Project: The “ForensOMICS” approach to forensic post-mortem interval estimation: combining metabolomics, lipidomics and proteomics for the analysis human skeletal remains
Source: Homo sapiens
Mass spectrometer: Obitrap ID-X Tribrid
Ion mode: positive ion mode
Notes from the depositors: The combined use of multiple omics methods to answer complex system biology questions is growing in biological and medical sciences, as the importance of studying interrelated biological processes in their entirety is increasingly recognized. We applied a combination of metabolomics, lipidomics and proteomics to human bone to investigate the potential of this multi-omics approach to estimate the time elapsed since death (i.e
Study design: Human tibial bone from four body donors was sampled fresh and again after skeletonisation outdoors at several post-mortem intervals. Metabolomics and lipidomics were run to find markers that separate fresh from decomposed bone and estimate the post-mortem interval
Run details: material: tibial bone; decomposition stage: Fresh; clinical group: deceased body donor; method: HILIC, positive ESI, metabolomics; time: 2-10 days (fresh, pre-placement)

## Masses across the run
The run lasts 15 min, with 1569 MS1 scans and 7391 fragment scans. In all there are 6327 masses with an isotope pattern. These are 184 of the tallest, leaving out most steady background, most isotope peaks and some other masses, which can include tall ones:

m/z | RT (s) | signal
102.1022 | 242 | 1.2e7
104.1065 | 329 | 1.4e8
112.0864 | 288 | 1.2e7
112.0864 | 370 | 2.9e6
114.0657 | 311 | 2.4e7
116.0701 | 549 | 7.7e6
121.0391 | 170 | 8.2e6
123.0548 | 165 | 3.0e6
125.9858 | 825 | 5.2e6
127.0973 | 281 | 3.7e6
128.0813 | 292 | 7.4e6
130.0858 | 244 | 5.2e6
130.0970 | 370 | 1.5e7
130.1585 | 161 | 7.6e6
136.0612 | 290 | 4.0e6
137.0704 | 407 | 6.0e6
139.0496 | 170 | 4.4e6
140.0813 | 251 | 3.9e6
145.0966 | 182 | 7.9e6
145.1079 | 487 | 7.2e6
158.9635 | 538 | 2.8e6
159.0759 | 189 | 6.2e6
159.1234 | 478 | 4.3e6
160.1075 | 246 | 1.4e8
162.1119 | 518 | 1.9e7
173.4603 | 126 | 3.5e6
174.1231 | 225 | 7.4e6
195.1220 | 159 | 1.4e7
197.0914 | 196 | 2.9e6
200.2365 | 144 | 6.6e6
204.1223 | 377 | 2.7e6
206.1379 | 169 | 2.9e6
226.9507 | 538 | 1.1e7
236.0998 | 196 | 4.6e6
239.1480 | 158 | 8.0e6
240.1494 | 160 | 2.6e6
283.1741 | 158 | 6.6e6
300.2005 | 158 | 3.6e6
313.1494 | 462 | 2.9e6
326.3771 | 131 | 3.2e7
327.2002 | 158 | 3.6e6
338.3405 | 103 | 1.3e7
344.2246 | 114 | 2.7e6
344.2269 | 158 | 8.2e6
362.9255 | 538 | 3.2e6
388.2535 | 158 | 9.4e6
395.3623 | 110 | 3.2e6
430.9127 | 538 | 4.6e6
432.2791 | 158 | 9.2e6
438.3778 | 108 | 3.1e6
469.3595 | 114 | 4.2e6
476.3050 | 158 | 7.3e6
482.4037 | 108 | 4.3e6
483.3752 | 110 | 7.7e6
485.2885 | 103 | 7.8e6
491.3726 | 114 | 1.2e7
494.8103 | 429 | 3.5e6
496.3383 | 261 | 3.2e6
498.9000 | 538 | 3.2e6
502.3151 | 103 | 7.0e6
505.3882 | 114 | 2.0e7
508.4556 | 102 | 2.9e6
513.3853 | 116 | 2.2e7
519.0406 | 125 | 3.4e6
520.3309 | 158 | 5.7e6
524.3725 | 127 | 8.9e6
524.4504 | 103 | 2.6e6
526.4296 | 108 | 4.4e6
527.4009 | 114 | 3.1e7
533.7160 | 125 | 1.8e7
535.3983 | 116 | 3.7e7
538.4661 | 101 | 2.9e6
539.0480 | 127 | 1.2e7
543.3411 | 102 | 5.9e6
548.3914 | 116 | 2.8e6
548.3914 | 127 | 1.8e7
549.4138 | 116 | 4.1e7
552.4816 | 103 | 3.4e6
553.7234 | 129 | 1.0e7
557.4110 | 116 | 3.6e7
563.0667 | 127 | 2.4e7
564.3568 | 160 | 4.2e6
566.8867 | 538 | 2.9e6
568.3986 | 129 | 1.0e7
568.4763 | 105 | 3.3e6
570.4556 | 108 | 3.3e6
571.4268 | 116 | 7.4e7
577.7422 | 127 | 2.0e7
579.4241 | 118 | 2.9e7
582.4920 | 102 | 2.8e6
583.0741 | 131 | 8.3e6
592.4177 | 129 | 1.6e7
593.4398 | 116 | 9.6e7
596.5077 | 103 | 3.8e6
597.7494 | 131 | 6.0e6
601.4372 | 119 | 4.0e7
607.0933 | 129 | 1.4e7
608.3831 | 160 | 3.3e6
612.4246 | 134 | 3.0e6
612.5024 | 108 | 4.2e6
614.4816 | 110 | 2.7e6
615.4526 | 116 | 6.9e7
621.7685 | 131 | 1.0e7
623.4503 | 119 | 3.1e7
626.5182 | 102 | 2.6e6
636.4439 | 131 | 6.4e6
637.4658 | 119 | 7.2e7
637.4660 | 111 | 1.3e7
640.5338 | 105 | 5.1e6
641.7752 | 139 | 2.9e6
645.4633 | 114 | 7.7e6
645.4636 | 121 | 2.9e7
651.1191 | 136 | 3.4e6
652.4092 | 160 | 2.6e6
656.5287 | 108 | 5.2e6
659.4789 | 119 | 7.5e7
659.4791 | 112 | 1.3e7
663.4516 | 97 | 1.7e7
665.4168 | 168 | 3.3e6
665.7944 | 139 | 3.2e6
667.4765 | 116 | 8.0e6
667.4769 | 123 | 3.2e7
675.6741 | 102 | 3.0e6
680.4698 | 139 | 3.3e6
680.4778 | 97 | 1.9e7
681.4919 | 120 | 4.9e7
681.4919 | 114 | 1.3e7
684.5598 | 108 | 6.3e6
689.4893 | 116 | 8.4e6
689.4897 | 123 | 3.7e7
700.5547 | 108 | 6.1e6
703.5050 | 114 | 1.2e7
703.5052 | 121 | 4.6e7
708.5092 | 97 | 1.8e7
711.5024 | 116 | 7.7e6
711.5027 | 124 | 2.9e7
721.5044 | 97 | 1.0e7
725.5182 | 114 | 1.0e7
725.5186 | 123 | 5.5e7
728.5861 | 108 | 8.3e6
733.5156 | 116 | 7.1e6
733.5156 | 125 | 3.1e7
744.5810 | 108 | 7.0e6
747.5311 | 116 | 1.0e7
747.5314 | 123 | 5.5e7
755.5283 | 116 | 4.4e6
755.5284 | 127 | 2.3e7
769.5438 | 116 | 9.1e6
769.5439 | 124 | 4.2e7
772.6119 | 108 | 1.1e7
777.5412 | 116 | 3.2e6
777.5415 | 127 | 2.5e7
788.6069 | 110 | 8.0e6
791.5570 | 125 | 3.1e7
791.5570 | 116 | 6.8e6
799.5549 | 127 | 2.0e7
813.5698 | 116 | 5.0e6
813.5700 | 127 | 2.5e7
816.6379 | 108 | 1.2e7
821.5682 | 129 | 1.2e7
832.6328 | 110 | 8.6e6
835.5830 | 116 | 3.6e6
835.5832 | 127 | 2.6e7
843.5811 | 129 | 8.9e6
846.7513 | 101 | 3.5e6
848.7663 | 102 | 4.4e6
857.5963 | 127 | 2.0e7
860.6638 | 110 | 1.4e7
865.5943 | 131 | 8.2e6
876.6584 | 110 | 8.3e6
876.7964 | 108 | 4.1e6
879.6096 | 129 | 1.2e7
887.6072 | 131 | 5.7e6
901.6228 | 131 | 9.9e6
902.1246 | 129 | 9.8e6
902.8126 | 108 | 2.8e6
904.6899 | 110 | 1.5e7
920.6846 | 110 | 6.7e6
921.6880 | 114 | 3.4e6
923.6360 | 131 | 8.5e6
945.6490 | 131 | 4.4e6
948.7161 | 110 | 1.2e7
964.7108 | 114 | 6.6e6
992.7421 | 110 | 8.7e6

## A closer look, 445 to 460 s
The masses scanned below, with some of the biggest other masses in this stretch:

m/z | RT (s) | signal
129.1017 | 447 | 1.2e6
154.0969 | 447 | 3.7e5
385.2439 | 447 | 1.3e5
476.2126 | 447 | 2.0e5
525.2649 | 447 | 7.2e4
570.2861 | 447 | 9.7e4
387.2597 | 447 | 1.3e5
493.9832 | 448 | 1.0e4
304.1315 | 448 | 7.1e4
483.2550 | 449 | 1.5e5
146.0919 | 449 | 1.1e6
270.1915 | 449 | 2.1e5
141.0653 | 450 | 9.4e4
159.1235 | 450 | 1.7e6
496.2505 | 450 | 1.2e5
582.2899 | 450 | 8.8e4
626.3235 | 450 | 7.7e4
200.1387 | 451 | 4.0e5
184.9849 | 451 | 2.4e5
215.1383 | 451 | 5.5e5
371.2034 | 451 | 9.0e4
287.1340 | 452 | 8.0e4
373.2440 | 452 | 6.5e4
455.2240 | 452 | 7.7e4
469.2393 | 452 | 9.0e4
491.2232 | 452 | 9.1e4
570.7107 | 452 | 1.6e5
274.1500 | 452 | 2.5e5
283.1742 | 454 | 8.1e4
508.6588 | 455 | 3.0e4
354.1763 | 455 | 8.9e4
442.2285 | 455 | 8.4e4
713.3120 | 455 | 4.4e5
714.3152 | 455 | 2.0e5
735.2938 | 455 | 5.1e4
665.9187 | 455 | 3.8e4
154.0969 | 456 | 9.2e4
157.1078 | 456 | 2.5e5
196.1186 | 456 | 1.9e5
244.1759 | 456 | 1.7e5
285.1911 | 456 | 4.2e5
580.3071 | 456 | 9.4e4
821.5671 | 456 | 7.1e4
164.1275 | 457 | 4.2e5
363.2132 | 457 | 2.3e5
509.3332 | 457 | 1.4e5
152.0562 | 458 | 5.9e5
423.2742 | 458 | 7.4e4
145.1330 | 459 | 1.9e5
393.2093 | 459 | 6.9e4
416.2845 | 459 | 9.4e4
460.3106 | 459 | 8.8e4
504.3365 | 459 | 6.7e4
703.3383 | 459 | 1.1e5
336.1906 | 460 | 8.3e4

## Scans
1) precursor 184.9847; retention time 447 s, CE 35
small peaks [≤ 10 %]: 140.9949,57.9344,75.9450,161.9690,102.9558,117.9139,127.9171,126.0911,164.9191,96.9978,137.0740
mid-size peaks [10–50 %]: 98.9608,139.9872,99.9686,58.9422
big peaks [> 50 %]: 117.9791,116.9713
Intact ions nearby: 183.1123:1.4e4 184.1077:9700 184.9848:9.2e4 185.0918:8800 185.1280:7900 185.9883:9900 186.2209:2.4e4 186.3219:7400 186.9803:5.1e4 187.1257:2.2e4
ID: Reads as inorganic or metal-containing ion. Estimated probability 0.80.

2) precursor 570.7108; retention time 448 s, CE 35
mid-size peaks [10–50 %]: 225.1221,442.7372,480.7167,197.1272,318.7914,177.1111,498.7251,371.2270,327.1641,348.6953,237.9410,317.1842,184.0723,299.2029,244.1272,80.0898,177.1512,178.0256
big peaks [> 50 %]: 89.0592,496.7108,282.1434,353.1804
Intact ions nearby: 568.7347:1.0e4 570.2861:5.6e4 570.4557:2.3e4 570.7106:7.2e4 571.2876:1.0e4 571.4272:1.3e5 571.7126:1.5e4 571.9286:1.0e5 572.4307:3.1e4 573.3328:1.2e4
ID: Reads as inorganic or metal-containing ion. This scan alone may not settle the call. Estimated probability 0.78. The spectrum may be mixed.

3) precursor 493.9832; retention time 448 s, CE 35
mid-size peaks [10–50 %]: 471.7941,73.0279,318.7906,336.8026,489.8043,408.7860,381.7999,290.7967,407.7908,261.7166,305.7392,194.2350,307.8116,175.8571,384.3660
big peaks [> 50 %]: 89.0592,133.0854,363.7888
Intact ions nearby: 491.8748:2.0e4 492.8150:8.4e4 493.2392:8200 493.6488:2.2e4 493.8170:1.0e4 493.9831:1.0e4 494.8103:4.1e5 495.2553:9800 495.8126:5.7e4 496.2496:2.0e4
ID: Formula: undetermined. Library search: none. The spectrum may be mixed.

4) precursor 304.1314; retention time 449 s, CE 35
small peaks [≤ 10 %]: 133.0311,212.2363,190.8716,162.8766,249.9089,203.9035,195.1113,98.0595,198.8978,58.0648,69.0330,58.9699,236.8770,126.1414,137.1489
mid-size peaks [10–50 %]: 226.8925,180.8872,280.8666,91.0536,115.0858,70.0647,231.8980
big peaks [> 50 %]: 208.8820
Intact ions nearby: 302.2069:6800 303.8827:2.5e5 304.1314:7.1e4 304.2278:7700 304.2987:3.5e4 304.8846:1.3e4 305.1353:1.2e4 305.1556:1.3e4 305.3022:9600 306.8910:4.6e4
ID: Formula: undetermined. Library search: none. The spectrum may be mixed.

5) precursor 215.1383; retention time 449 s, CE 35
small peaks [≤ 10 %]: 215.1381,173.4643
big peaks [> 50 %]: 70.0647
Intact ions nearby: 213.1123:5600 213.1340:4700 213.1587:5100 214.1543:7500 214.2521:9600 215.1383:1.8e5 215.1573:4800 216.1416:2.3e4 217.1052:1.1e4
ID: C10H19N2O3+; most likely C10H18N2O3 as [M+H]+. No structure assigned. This scan alone may not settle the call. Estimated probability 0.77.
Peak formulas, by exact mass:
- m/z 215.1381 precursor
- m/z 70.0647 C4H8N+ loss of C6H11NO3
Possible structures for C10H18N2O3 [M+H]+ (probability):
- H-Pro-Val-OH, CC(C)C(NC(=O)C1CCCN1)C(=O)O: 44%
- other: 56%

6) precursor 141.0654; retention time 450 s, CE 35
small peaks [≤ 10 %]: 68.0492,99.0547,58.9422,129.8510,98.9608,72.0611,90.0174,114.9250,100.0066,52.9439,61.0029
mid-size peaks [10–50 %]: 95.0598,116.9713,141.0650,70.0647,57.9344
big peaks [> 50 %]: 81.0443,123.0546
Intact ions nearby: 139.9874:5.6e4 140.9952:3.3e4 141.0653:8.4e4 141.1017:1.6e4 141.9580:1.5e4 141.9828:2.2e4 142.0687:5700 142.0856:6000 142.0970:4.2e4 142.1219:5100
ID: Tentatively imidazole propionate, O=C(O)CCc1c[nH]cn1 (C6H8N2O2, [M+H]+). Estimated probability 0.51.
Peak formulas, by exact mass:
- m/z 141.0650 precursor
- m/z 123.0546 C6H7N2O+ loss of H2O
- m/z 99.0547 C4H7N2O+ loss of C2H2O
- m/z 95.0598 C5H7N2+ loss of CH2O2
- m/z 81.0443 C4H5N2+ loss of C2H4O2
- m/z 70.0647 C4H8N+ loss of C2HNO2
- m/z 68.0492 C4H6N+ loss of C2H3NO2
Possible structures for C6H8N2O2 [M+H]+ (probability):
- imidazole propionate, O=C(O)CCc1c[nH]cn1: 51%
- 2-(1,2-dihydropyrazin-2-yl)acetic acid, O=C(O)CC1C=NC=CN1: 5%
- other: 44%

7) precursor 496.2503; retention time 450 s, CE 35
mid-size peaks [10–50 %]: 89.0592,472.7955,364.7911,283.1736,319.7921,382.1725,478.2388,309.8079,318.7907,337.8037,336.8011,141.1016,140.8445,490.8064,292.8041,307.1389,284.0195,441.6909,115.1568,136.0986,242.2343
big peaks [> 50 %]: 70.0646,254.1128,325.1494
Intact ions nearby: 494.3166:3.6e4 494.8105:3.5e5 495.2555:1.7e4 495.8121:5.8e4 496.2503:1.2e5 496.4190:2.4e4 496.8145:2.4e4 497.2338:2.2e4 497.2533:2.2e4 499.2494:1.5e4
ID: Precursor loses H2O to 478.2388. Formula: undetermined. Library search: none.

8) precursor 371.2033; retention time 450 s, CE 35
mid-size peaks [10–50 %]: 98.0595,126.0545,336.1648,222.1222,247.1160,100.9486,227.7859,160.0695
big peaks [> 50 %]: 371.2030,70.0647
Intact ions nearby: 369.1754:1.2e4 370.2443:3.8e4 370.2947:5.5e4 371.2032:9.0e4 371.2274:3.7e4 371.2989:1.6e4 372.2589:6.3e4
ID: Precursor loses H2O + NH3 to 336.1648. Formula: undetermined. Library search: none.

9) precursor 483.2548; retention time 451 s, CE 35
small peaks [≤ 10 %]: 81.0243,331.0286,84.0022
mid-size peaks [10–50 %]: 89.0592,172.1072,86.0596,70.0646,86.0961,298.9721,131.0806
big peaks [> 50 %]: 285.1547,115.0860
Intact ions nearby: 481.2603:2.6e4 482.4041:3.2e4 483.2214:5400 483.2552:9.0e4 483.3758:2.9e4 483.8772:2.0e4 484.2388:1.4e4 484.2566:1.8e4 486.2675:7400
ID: Formula: undetermined. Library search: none.

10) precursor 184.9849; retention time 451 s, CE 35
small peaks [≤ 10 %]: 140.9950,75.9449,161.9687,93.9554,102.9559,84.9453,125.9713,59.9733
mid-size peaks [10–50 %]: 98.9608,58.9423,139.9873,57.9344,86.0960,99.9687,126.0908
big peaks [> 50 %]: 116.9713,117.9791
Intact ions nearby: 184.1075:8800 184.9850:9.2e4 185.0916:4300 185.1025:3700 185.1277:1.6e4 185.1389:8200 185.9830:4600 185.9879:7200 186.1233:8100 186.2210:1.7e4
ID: Reads as inorganic or metal-containing ion. Estimated probability 0.80.

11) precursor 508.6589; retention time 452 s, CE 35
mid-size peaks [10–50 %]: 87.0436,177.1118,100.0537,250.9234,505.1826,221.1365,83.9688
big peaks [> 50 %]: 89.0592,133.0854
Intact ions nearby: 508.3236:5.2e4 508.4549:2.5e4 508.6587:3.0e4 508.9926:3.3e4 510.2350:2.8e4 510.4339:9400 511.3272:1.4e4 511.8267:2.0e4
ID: Formula: undetermined. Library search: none. The spectrum may be mixed.

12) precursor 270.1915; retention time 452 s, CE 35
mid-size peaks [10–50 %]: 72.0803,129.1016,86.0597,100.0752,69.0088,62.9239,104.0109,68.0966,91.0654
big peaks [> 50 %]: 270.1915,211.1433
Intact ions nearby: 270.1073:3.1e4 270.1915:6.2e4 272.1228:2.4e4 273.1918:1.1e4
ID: C12H24N5O2+; most likely C12H23N5O2 as [M+H]+. No structure assigned. Estimated probability 0.93. Class: Carboxylic acids and derivatives. This scan alone may not settle the call.
Peak formulas, by exact mass:
- m/z 270.1915 precursor
- m/z 211.1433 C11H19N2O2+ loss of CH5N3
- m/z 129.1016 C6H13N2O+ loss of C6H11N3O
- m/z 104.0109 C4N4+•
- m/z 100.0752 C5H10NO+ loss of C7H14N4O
- m/z 86.0597 C4H8NO+ loss of C8H16N4O
- m/z 72.0803 C4H10N+ loss of C8H14N4O2
- m/z 69.0088 C2HN2O+
Possible structures for C12H23N5O2 [M+H]+ (probability):
- CC(=O)N1CCCC1C(=O)NCCCCNC(=N)N (in silico): 13%
- other: 87%

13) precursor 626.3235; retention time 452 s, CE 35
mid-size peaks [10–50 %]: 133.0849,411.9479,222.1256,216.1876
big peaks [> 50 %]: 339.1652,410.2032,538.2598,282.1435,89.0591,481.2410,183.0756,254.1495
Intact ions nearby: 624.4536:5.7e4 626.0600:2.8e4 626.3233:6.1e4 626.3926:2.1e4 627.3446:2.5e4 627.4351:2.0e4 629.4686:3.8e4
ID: Formula: undetermined. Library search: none.

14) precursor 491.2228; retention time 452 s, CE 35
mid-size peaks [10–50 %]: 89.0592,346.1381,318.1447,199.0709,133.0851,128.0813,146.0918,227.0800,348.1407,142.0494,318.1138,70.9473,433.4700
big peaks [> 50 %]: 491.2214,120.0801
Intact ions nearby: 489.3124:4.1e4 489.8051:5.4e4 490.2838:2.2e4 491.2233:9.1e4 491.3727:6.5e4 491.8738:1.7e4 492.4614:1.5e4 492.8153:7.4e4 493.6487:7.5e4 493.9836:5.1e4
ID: Formula: undetermined. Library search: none.

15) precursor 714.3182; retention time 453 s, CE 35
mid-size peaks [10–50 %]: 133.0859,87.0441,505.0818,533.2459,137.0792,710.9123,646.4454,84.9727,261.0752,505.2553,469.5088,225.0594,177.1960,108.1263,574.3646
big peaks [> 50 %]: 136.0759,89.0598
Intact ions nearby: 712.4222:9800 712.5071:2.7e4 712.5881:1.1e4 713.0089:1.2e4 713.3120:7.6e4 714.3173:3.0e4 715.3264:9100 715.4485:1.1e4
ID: Formula: undetermined. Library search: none.

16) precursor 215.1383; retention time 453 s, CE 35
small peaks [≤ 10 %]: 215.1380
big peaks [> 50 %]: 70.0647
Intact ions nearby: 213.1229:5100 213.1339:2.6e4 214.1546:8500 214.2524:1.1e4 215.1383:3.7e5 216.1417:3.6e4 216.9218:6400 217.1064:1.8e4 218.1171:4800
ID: C10H19N2O3+; most likely C10H18N2O3 as [M+H]+. No structure assigned. Estimated probability 0.86.
Peak formulas, by exact mass:
- m/z 215.1380 precursor
- m/z 70.0647 C4H8N+ loss of C6H11NO3
Possible structures for C10H18N2O3 [M+H]+ (probability):
- H-Pro-Val-OH, CC(C)C(NC(=O)C1CCCN1)C(=O)O: 16%
- other: 84%

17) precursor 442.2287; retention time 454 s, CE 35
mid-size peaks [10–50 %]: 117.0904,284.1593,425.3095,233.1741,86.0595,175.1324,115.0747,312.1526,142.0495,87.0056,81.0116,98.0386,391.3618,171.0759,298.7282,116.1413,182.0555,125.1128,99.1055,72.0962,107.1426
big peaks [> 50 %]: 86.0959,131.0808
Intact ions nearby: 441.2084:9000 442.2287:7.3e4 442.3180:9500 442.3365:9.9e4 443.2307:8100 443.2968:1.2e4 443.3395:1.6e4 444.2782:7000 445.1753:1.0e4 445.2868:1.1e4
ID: Formula: undetermined. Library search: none. The spectrum may be mixed.

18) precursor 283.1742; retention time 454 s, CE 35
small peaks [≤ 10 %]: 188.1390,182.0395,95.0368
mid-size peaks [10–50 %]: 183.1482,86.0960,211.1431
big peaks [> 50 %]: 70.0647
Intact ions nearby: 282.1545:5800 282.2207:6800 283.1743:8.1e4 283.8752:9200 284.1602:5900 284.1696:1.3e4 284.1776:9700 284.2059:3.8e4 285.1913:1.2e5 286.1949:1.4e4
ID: Best ion formula, uncertain: C13H23N4O3+. Estimated probability 0.58.
Peak formulas, by exact mass:
- m/z 211.1431 C11H19N2O2+ loss of C2H4N2O
- m/z 188.1390 C8H18N3O2+ loss of C5H5NO
- m/z 183.1482 C10H19N2O+ loss of C3H4N2O2
- m/z 86.0960 C5H12N+ loss of C8H11N3O3
- m/z 70.0647 C4H8N+

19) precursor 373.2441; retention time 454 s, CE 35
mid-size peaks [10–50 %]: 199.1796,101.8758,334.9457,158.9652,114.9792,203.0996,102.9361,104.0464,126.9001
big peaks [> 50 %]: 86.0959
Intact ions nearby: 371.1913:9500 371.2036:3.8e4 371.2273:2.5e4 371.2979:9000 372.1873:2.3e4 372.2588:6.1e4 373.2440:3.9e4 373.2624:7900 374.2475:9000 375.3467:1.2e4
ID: C17H33N4O5+; most likely C17H32N4O5 as [M+H]+. No structure assigned. This scan alone may not settle the call. Estimated probability 0.92.
Peak formulas, by exact mass:
- m/z 199.1796 C11H23N2O+ loss of C6H10N2O4
- m/z 86.0959 C5H12N+

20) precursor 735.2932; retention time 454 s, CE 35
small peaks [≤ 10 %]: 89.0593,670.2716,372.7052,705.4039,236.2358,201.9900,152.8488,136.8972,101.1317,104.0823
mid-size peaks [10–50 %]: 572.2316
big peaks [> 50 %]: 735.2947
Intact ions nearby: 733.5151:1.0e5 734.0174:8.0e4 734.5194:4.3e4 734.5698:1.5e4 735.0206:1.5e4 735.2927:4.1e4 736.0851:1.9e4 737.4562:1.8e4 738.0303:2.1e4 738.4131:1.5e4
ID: Formula: undetermined. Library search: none.

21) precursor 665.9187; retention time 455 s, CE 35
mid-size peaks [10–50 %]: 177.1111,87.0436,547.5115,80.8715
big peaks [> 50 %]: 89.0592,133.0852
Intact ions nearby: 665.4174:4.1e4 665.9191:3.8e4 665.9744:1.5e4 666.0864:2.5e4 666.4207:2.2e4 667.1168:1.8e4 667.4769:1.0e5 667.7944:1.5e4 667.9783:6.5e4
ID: Formula: undetermined. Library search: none. The spectrum may be mixed.

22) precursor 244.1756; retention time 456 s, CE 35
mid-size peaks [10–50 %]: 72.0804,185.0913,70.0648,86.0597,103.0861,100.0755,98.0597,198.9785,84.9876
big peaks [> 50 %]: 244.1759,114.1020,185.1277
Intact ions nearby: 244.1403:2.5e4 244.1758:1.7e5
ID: Best ion formula, uncertain: C10H22N5O2+. Estimated probability 0.51.
Peak formulas, by exact mass:
- m/z 244.1759 precursor
- m/z 185.1277 C9H17N2O2+ loss of CH5N3
- m/z 114.1020 C5H12N3+ loss of C5H10N2O2
- m/z 103.0861 C4H11N2O+ loss of C6H11N3O
- m/z 100.0755 C5H10NO+ loss of C5H12N4O
- m/z 98.0597 C5H8NO+ loss of C5H14N4O
- m/z 86.0597 C4H8NO+ loss of C6H14N4O
- m/z 72.0804 C4H10N+ loss of C6H12N4O2
- m/z 70.0648 C4H8N+ loss of C6H14N4O2

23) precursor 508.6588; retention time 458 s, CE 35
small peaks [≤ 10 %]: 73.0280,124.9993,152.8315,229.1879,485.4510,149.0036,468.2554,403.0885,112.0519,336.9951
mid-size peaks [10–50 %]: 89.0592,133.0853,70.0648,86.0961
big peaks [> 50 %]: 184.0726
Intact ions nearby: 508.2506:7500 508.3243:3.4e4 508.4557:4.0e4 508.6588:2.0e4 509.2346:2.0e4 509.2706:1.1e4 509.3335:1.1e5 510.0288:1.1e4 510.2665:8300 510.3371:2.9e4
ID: Formula: undetermined. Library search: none. The spectrum may be mixed.

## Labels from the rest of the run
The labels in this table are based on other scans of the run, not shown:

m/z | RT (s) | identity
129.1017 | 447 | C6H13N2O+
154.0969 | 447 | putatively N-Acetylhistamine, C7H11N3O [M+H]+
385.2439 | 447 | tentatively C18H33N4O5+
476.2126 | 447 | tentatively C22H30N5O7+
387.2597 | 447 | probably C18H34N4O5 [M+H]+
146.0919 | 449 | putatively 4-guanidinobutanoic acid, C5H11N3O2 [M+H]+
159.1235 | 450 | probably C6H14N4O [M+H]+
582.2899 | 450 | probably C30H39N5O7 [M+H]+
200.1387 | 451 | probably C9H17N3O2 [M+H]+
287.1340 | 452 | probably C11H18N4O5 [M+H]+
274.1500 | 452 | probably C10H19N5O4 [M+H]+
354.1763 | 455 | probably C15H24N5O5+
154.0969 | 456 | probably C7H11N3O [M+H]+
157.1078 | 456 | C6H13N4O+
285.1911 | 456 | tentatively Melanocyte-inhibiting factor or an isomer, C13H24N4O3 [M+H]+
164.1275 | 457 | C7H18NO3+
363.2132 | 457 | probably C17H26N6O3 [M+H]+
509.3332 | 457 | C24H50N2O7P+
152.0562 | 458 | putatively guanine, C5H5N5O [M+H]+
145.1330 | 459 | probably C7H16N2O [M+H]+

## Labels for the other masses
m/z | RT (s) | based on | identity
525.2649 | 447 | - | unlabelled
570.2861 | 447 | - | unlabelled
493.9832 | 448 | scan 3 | unlabelled
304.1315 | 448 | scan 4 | unlabelled
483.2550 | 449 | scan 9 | unlabelled
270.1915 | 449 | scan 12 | probably C12H23N5O2 [M+H]+
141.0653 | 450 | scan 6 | tentatively imidazole propionate, C6H8N2O2 [M+H]+
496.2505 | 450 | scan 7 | unlabelled
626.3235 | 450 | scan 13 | unlabelled
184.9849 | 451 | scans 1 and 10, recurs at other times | probably an inorganic or metal-containing ion (perhaps background, or a peak's tail)
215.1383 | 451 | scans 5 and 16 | probably C10H18N2O3 [M+H]+
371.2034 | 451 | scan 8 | unlabelled
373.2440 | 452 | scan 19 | probably C17H32N4O5 [M+H]+
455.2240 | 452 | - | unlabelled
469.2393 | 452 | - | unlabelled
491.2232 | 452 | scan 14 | unlabelled
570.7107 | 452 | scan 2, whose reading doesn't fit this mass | unlabelled
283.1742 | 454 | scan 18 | tentatively C13H23N4O3+
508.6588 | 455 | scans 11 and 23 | unlabelled
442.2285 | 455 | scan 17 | unlabelled
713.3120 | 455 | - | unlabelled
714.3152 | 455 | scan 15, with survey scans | probably an isotope peak of 713.3120
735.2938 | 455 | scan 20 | unlabelled
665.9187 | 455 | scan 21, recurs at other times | unlabelled (perhaps background, or a peak's tail)
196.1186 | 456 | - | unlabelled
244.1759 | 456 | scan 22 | tentatively C10H22N5O2+
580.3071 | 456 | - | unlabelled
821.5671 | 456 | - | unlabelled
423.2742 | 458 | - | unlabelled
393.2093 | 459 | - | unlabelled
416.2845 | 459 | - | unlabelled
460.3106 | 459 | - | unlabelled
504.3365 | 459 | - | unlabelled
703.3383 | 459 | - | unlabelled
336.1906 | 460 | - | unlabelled